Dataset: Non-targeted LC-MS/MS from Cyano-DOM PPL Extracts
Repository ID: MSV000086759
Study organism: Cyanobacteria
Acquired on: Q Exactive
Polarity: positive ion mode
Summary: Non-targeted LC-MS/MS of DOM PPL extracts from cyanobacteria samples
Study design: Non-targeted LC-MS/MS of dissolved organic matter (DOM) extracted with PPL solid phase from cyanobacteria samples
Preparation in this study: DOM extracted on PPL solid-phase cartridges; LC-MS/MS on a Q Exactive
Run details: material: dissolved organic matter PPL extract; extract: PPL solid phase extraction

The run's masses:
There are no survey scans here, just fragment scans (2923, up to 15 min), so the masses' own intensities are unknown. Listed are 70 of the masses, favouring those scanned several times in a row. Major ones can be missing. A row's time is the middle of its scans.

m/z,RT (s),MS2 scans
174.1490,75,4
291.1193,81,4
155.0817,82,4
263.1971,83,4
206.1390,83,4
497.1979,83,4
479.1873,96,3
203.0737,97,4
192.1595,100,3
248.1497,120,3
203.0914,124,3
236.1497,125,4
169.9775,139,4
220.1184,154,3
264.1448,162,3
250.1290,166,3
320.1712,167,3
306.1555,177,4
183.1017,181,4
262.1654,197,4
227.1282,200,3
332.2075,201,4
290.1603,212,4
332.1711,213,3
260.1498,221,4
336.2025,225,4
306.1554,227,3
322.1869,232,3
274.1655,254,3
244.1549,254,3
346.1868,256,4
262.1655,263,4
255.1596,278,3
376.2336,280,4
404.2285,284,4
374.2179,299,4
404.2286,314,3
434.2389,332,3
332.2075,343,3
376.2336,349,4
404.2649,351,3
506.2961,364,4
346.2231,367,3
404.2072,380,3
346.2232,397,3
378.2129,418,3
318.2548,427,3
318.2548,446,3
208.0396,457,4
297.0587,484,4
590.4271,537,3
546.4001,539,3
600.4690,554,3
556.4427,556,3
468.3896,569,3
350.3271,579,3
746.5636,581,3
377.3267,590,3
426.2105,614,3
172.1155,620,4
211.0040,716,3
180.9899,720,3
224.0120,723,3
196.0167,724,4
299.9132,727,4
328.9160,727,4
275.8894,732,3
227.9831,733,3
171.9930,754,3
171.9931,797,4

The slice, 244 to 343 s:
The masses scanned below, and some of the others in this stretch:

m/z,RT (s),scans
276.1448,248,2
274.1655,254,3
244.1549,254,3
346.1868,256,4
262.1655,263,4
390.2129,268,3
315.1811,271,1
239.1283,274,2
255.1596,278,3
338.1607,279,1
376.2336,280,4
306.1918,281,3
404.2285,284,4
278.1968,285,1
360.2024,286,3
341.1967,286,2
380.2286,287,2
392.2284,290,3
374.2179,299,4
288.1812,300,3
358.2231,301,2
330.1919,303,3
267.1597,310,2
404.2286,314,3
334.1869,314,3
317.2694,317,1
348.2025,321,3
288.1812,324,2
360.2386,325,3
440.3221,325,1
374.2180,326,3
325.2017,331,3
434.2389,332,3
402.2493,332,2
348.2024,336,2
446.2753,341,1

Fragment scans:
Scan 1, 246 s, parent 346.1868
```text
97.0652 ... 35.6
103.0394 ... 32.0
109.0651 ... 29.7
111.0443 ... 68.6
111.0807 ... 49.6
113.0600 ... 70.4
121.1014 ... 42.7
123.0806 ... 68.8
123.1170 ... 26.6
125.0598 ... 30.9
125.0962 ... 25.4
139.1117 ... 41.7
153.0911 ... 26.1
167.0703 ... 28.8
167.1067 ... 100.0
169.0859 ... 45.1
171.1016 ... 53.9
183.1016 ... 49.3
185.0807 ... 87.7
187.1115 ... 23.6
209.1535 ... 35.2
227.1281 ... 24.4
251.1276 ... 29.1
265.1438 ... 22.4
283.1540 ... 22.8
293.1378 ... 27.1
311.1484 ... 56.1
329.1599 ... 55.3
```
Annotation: Composition C16H28NO7+; not identified further.
Assigned peaks:
  97.0652 = C6H9O+
  103.0394 = C4H7O3+
  109.0651 = C7H9O+
  111.0443 = C6H7O2+
  111.0807 = C7H11O+
  113.0600 = C6H9O2+
  121.1014 = C9H13+
  123.1170 = C9H15+
  125.0598 = C7H9O2+
  125.0962 = C8H13O+
  139.1117 = C9H15O+
  153.0911 = C9H13O2+
  167.0703 = C9H11O3+
  167.1067 = C10H15O2+
  169.0859 = C9H13O3+
  171.1016 = C9H15O3+
  183.1016 = C10H15O3+
  185.0807 = C9H13O4+
  187.1115 = C13H15O+
  209.1535 = C13H21O2+
  227.1281 = C12H19O4+
  251.1276 = C14H19O4+
  265.1438 = C15H21O4+
  283.1540 = C15H23O5+
  293.1378 = C16H21O5+
  311.1484 = C16H23O6+
  329.1599 = C16H25O7+

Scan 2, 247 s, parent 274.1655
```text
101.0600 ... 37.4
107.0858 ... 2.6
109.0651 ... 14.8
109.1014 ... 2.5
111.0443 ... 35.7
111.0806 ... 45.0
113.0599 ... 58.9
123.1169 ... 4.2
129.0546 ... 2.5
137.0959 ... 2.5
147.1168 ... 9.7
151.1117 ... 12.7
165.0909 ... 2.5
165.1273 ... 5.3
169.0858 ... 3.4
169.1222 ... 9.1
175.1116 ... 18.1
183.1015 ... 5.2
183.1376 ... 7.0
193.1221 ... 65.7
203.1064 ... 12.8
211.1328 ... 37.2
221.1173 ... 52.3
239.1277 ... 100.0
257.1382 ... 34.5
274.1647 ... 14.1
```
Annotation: Composition C13H24NO5+; not identified further.
Assigned peaks:
  101.0600 = C5H9O2+
  109.0651 = C7H9O+
  111.0443 = C6H7O2+
  111.0806 = C7H11O+
  113.0599 = C6H9O2+
  123.1169 = C9H15+
  147.1168 = C11H15+
  151.1117 = C10H15O+
  165.1273 = C11H17O+
  169.1222 = C10H17O2+
  175.1116 = C12H15O+
  183.1015 = C10H15O3+
  183.1376 = C11H19O2+
  193.1221 = C12H17O2+
  203.1064 = C13H15O2+
  211.1328 = C12H19O3+
  221.1173 = C13H17O3+
  239.1277 = C13H19O4+
  257.1382 = C13H21O5+
  274.1647 = C13H24NO5+ (precursor)

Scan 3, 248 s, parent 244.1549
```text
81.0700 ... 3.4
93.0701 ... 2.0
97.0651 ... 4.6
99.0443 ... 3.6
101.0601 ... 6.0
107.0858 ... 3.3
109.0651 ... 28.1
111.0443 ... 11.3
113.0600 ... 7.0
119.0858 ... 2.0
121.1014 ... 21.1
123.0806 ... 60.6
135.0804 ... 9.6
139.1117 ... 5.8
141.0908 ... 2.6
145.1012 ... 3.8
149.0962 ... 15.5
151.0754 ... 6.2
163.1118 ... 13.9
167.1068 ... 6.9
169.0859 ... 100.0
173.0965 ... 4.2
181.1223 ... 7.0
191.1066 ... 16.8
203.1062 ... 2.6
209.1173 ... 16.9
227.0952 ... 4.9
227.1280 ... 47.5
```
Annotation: Composition C12H22NO4+; not identified further.
Assigned peaks:
  97.0651 = C6H9O+
  101.0601 = C5H9O2+
  109.0651 = C7H9O+
  111.0443 = C6H7O2+
  113.0600 = C6H9O2+
  121.1014 = C9H13+
  135.0804 = C9H11O+
  139.1117 = C9H15O+
  149.0962 = C10H13O+
  151.0754 = C9H11O2+
  163.1118 = C11H15O+
  167.1068 = C10H15O2+
  169.0859 = C9H13O3+
  173.0965 = C12H13O+
  181.1223 = C11H17O2+
  191.1066 = C12H15O2+
  209.1173 = C12H17O3+
  227.1280 = C12H19O4+

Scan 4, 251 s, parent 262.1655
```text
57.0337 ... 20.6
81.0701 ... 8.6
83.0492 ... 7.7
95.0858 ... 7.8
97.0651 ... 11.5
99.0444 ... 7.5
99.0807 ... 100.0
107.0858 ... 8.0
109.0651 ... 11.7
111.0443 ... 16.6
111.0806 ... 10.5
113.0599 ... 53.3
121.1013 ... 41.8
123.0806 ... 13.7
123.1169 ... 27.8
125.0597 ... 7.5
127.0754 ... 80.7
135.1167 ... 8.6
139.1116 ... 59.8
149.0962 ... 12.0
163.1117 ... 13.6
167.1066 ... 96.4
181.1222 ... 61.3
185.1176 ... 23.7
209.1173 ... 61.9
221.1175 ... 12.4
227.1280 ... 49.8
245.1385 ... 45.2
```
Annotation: Ion C12H24NO5+, likely [M+NH4]+ of C12H20O5; structure open.
Assigned peaks:
  57.0337 = C3H5O+
  81.0701 = C6H9+
  83.0492 = C5H7O+
  95.0858 = C7H11+
  97.0651 = C6H9O+
  99.0444 = C5H7O2+
  99.0807 = C6H11O+
  107.0858 = C8H11+
  109.0651 = C7H9O+
  111.0443 = C6H7O2+
  111.0806 = C7H11O+
  113.0599 = C6H9O2+
  121.1013 = C9H13+
  123.1169 = C9H15+
  125.0597 = C7H9O2+
  127.0754 = C7H11O2+
  135.1167 = C10H15+
  139.1116 = C9H15O+
  149.0962 = C10H13O+
  163.1117 = C11H15O+
  167.1066 = C10H15O2+
  181.1222 = C11H17O2+
  185.1176 = C10H17O3+
  209.1173 = C12H17O3+
  227.1280 = C12H19O4+
  245.1385 = C12H21O5+

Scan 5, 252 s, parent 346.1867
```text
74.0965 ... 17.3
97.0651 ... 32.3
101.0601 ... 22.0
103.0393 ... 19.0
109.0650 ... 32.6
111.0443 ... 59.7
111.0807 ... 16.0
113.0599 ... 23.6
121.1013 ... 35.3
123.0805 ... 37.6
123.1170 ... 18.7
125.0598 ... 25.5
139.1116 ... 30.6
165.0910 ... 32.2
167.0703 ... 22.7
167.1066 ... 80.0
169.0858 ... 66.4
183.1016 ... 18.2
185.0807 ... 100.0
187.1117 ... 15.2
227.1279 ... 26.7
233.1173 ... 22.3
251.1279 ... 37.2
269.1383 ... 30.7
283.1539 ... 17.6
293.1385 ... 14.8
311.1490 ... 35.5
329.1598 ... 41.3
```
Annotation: Composition C16H28NO7+; not identified further.
Assigned peaks:
  97.0651 = C6H9O+
  101.0601 = C5H9O2+
  103.0393 = C4H7O3+
  109.0650 = C7H9O+
  111.0443 = C6H7O2+
  111.0807 = C7H11O+
  113.0599 = C6H9O2+
  121.1013 = C9H13+
  123.1170 = C9H15+
  125.0598 = C7H9O2+
  139.1116 = C9H15O+
  165.0910 = C10H13O2+
  167.0703 = C9H11O3+
  167.1066 = C10H15O2+
  169.0858 = C9H13O3+
  183.1016 = C10H15O3+
  185.0807 = C9H13O4+
  187.1117 = C13H15O+
  227.1279 = C12H19O4+
  233.1173 = C14H17O3+
  251.1279 = C14H19O4+
  269.1383 = C14H21O5+
  283.1539 = C15H23O5+
  293.1385 = C16H21O5+
  311.1490 = C16H23O6+
  329.1598 = C16H25O7+

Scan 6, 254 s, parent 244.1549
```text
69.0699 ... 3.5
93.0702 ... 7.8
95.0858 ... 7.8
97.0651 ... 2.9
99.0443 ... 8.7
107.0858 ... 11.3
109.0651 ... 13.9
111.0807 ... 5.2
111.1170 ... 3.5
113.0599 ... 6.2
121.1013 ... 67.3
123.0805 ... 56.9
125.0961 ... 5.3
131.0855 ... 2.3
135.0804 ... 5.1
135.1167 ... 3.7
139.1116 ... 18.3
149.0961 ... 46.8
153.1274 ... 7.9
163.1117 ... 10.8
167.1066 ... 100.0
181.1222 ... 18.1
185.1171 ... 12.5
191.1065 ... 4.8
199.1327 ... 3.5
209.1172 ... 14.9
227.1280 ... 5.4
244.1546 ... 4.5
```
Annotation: Composition C12H22NO4+; not identified further.
Assigned peaks:
  93.0702 = C7H9+
  95.0858 = C7H11+
  99.0443 = C5H7O2+
  107.0858 = C8H11+
  109.0651 = C7H9O+
  111.0807 = C7H11O+
  113.0599 = C6H9O2+
  121.1013 = C9H13+
  125.0961 = C8H13O+
  135.0804 = C9H11O+
  139.1116 = C9H15O+
  149.0961 = C10H13O+
  153.1274 = C10H17O+
  163.1117 = C11H15O+
  167.1066 = C10H15O2+
  181.1222 = C11H17O2+
  185.1171 = C10H17O3+
  191.1065 = C12H15O2+
  209.1172 = C12H17O3+
  227.1280 = C12H19O4+
  244.1546 = C12H22NO4+ (precursor)

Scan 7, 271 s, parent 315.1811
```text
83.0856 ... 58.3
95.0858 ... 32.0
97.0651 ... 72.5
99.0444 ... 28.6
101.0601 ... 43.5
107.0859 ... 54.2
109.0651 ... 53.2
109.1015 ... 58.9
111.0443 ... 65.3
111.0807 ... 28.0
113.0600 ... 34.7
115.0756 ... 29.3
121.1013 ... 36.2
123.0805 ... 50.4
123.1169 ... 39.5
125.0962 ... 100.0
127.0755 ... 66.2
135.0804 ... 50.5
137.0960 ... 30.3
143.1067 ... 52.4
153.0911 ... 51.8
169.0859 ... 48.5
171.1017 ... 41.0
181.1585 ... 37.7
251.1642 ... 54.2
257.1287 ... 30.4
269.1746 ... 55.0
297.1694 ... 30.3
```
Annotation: Composition C16H27O6+; not identified further.
Assigned peaks:
  83.0856 = C6H11+
  95.0858 = C7H11+
  97.0651 = C6H9O+
  99.0444 = C5H7O2+
  101.0601 = C5H9O2+
  107.0859 = C8H11+
  109.0651 = C7H9O+
  109.1015 = C8H13+
  111.0443 = C6H7O2+
  111.0807 = C7H11O+
  113.0600 = C6H9O2+
  115.0756 = C6H11O2+
  121.1013 = C9H13+
  123.1169 = C9H15+
  125.0962 = C8H13O+
  127.0755 = C7H11O2+
  135.0804 = C9H11O+
  137.0960 = C9H13O+
  143.1067 = C8H15O2+
  153.0911 = C9H13O2+
  169.0859 = C9H13O3+
  171.1017 = C9H15O3+
  181.1585 = C12H21O+
  251.1642 = C15H23O3+
  269.1746 = C15H25O4+
  297.1694 = C16H25O5+

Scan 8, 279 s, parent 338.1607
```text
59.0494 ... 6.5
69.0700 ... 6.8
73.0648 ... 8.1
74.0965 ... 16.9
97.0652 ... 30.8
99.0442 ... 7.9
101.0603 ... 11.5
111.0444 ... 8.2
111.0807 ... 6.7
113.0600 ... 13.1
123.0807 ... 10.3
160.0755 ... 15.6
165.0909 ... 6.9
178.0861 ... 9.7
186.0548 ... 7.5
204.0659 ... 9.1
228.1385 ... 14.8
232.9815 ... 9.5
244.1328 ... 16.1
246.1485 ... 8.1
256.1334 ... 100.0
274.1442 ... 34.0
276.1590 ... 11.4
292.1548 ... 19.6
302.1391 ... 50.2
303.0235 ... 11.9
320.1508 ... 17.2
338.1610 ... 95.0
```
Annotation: Ion C17H24NO6+, likely [M+H]+ of C17H23NO6; structure open.
Assigned peaks:
  59.0494 = C3H7O+
  69.0700 = C5H9+
  73.0648 = C4H9O+
  74.0965 = C4H12N+
  97.0652 = C6H9O+
  99.0442 = C5H7O2+
  101.0603 = C5H9O2+
  111.0444 = C6H7O2+
  111.0807 = C7H11O+
  113.0600 = C6H9O2+
  160.0755 = C10H10NO+
  165.0909 = C10H13O2+
  178.0861 = C10H12NO2+
  204.0659 = C11H10NO3+
  228.1385 = C15H18NO+
  244.1328 = C15H18NO2+
  246.1485 = C15H20NO2+
  256.1334 = C16H18NO2+
  274.1442 = C16H20NO3+
  276.1590 = C16H22NO3+
  292.1548 = C16H22NO4+
  302.1391 = C17H20NO4+
  320.1508 = C17H22NO5+
  338.1610 = C17H24NO6+ (precursor)

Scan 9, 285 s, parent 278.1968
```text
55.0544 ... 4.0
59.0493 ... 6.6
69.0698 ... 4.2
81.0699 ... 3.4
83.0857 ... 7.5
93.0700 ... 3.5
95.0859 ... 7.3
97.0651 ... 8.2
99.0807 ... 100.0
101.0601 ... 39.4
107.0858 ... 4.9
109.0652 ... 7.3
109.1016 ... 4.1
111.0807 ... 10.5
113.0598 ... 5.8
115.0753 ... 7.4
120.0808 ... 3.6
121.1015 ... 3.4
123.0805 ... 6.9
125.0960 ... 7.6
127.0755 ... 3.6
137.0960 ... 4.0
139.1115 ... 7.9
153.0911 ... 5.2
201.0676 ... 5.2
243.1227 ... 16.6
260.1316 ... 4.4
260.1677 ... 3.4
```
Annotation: Ion C13H28NO5+, likely [M+NH4]+ of C13H24O5; structure open.
Assigned peaks:
  59.0493 = C3H7O+
  69.0698 = C5H9+
  83.0857 = C6H11+
  95.0859 = C7H11+
  97.0651 = C6H9O+
  99.0807 = C6H11O+
  101.0601 = C5H9O2+
  107.0858 = C8H11+
  109.0652 = C7H9O+
  109.1016 = C8H13+
  111.0807 = C7H11O+
  113.0598 = C6H9O2+
  115.0753 = C6H11O2+
  125.0960 = C8H13O+
  139.1115 = C9H15O+

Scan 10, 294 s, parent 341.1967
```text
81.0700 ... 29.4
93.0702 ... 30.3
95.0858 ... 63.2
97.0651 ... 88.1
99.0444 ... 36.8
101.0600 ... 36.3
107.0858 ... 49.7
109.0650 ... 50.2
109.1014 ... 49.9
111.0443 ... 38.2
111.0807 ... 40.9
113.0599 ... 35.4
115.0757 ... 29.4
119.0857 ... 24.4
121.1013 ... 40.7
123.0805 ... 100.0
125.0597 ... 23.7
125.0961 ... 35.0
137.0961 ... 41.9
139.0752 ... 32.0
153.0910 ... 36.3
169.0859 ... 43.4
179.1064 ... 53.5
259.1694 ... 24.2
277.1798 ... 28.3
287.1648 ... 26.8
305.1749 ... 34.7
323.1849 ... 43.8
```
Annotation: Tentative composition C18H29O6+.
Assigned peaks:
  81.0700 = C6H9+
  93.0702 = C7H9+
  95.0858 = C7H11+
  97.0651 = C6H9O+
  99.0444 = C5H7O2+
  101.0600 = C5H9O2+
  107.0858 = C8H11+
  109.0650 = C7H9O+
  109.1014 = C8H13+
  111.0443 = C6H7O2+
  111.0807 = C7H11O+
  113.0599 = C6H9O2+
  115.0757 = C6H11O2+
  119.0857 = C9H11+
  121.1013 = C9H13+
  125.0597 = C7H9O2+
  125.0961 = C8H13O+
  137.0961 = C9H13O+
  139.0752 = C8H11O2+
  153.0910 = C9H13O2+
  169.0859 = C9H13O3+
  179.1064 = C11H15O2+
  259.1694 = C17H23O2+
  277.1798 = C17H25O3+
  287.1648 = C18H23O3+
  305.1749 = C18H25O4+
  323.1849 = C18H27O5+

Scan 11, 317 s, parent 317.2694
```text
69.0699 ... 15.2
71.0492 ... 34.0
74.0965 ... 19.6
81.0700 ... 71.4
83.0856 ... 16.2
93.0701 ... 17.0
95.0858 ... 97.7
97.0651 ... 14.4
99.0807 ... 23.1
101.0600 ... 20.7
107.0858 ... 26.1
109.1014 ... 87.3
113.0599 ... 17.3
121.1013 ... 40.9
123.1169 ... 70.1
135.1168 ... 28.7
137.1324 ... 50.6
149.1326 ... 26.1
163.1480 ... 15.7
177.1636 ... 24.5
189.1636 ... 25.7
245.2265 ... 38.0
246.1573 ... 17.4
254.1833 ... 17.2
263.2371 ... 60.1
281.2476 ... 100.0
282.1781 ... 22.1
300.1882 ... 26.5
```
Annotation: Ion C18H37O4+, likely [M+H]+ of C18H36O4; structure open.
Assigned peaks:
  69.0699 = C5H9+
  71.0492 = C4H7O+
  81.0700 = C6H9+
  83.0856 = C6H11+
  93.0701 = C7H9+
  95.0858 = C7H11+
  97.0651 = C6H9O+
  99.0807 = C6H11O+
  101.0600 = C5H9O2+
  107.0858 = C8H11+
  109.1014 = C8H13+
  113.0599 = C6H9O2+
  121.1013 = C9H13+
  123.1169 = C9H15+
  135.1168 = C10H15+
  137.1324 = C10H17+
  149.1326 = C11H17+
  163.1480 = C12H19+
  245.2265 = C18H29+
  263.2371 = C18H31O+
  281.2476 = C18H33O2+

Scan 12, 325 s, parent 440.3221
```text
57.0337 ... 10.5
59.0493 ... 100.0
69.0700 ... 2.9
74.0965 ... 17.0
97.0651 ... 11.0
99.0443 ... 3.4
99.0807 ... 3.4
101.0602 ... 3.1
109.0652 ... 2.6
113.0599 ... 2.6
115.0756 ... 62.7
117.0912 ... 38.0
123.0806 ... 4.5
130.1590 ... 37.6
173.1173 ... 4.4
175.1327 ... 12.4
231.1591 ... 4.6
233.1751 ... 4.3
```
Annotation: Composition C21H46NO8+; not identified further. Class: Organooxygen compounds.
Assigned peaks:
  57.0337 = C3H5O+
  59.0493 = C3H7O+
  97.0651 = C6H9O+
  115.0756 = C6H11O2+
  117.0912 = C6H13O2+
  173.1173 = C9H17O3+
  175.1327 = C9H19O3+
  231.1591 = C12H23O4+
  233.1751 = C12H25O4+

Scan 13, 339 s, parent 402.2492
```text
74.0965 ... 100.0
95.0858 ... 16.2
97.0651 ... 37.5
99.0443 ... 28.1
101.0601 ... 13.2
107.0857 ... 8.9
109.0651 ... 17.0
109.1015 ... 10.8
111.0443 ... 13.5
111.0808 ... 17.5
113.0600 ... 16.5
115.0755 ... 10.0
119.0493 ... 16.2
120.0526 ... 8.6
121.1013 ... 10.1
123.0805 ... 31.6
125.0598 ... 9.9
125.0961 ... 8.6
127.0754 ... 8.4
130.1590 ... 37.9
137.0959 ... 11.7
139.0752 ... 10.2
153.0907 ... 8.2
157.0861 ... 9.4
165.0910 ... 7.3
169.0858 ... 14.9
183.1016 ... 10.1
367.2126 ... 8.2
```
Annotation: Composition C20H36NO7+; not identified further.
Assigned peaks:
  95.0858 = C7H11+
  97.0651 = C6H9O+
  99.0443 = C5H7O2+
  101.0601 = C5H9O2+
  107.0857 = C8H11+
  109.0651 = C7H9O+
  109.1015 = C8H13+
  111.0443 = C6H7O2+
  111.0808 = C7H11O+
  113.0600 = C6H9O2+
  115.0755 = C6H11O2+
  119.0493 = C8H7O+
  121.1013 = C9H13+
  125.0598 = C7H9O2+
  125.0961 = C8H13O+
  127.0754 = C7H11O2+
  137.0959 = C9H13O+
  139.0752 = C8H11O2+
  153.0907 = C9H13O2+
  157.0861 = C8H13O3+
  165.0910 = C10H13O2+
  169.0858 = C9H13O3+
  183.1016 = C10H15O3+
  367.2126 = C20H31O6+

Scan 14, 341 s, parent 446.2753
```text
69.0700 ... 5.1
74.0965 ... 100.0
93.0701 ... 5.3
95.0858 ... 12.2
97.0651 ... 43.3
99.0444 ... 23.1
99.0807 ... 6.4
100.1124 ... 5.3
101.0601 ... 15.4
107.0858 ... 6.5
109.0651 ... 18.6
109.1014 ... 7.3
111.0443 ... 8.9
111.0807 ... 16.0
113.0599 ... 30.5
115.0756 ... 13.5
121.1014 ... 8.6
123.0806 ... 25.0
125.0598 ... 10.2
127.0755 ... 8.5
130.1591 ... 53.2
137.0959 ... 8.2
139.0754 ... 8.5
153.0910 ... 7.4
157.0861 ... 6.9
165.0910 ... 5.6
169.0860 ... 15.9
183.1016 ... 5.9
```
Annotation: Composition C22H40NO8+; not identified further.
Assigned peaks:
  69.0700 = C5H9+
  93.0701 = C7H9+
  95.0858 = C7H11+
  97.0651 = C6H9O+
  99.0444 = C5H7O2+
  99.0807 = C6H11O+
  101.0601 = C5H9O2+
  107.0858 = C8H11+
  109.0651 = C7H9O+
  109.1014 = C8H13+
  111.0443 = C6H7O2+
  111.0807 = C7H11O+
  113.0599 = C6H9O2+
  115.0756 = C6H11O2+
  121.1014 = C9H13+
  125.0598 = C7H9O2+
  127.0755 = C7H11O2+
  137.0959 = C9H13O+
  139.0754 = C8H11O2+
  153.0910 = C9H13O2+
  157.0861 = C8H13O3+
  165.0910 = C10H13O2+
  169.0860 = C9H13O3+
  183.1016 = C10H15O3+

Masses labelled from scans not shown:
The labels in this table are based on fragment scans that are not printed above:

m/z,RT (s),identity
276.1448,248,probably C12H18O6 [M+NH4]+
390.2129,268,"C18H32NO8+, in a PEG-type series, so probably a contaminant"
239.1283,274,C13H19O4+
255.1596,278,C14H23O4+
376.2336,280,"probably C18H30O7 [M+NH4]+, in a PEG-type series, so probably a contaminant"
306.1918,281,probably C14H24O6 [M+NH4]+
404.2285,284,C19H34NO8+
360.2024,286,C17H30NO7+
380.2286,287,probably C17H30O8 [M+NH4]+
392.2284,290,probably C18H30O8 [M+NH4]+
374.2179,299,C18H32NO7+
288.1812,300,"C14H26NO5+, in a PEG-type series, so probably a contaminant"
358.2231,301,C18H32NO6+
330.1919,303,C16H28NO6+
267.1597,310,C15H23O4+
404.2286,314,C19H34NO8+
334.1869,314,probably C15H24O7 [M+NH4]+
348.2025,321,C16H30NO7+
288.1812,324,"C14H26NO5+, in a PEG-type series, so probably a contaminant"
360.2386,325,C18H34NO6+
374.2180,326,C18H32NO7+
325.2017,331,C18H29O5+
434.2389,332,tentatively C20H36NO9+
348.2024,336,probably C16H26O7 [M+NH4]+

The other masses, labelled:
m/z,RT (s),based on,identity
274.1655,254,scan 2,C13H24NO5+
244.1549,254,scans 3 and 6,"C12H22NO4+, in a PEG-type series, so probably a contaminant"
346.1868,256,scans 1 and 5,"C16H28NO7+, in a PEG-type series, so probably a contaminant"
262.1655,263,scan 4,probably C12H20O5 [M+NH4]+
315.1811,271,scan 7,C16H27O6+
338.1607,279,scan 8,probably C17H23NO6 [M+H]+
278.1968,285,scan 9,probably C13H24O5 [M+NH4]+
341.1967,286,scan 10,tentatively C18H29O6+
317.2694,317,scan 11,probably C18H36O4 [M+H]+
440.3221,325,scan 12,C21H46NO8+
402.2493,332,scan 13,C20H36NO7+
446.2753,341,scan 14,C22H40NO8+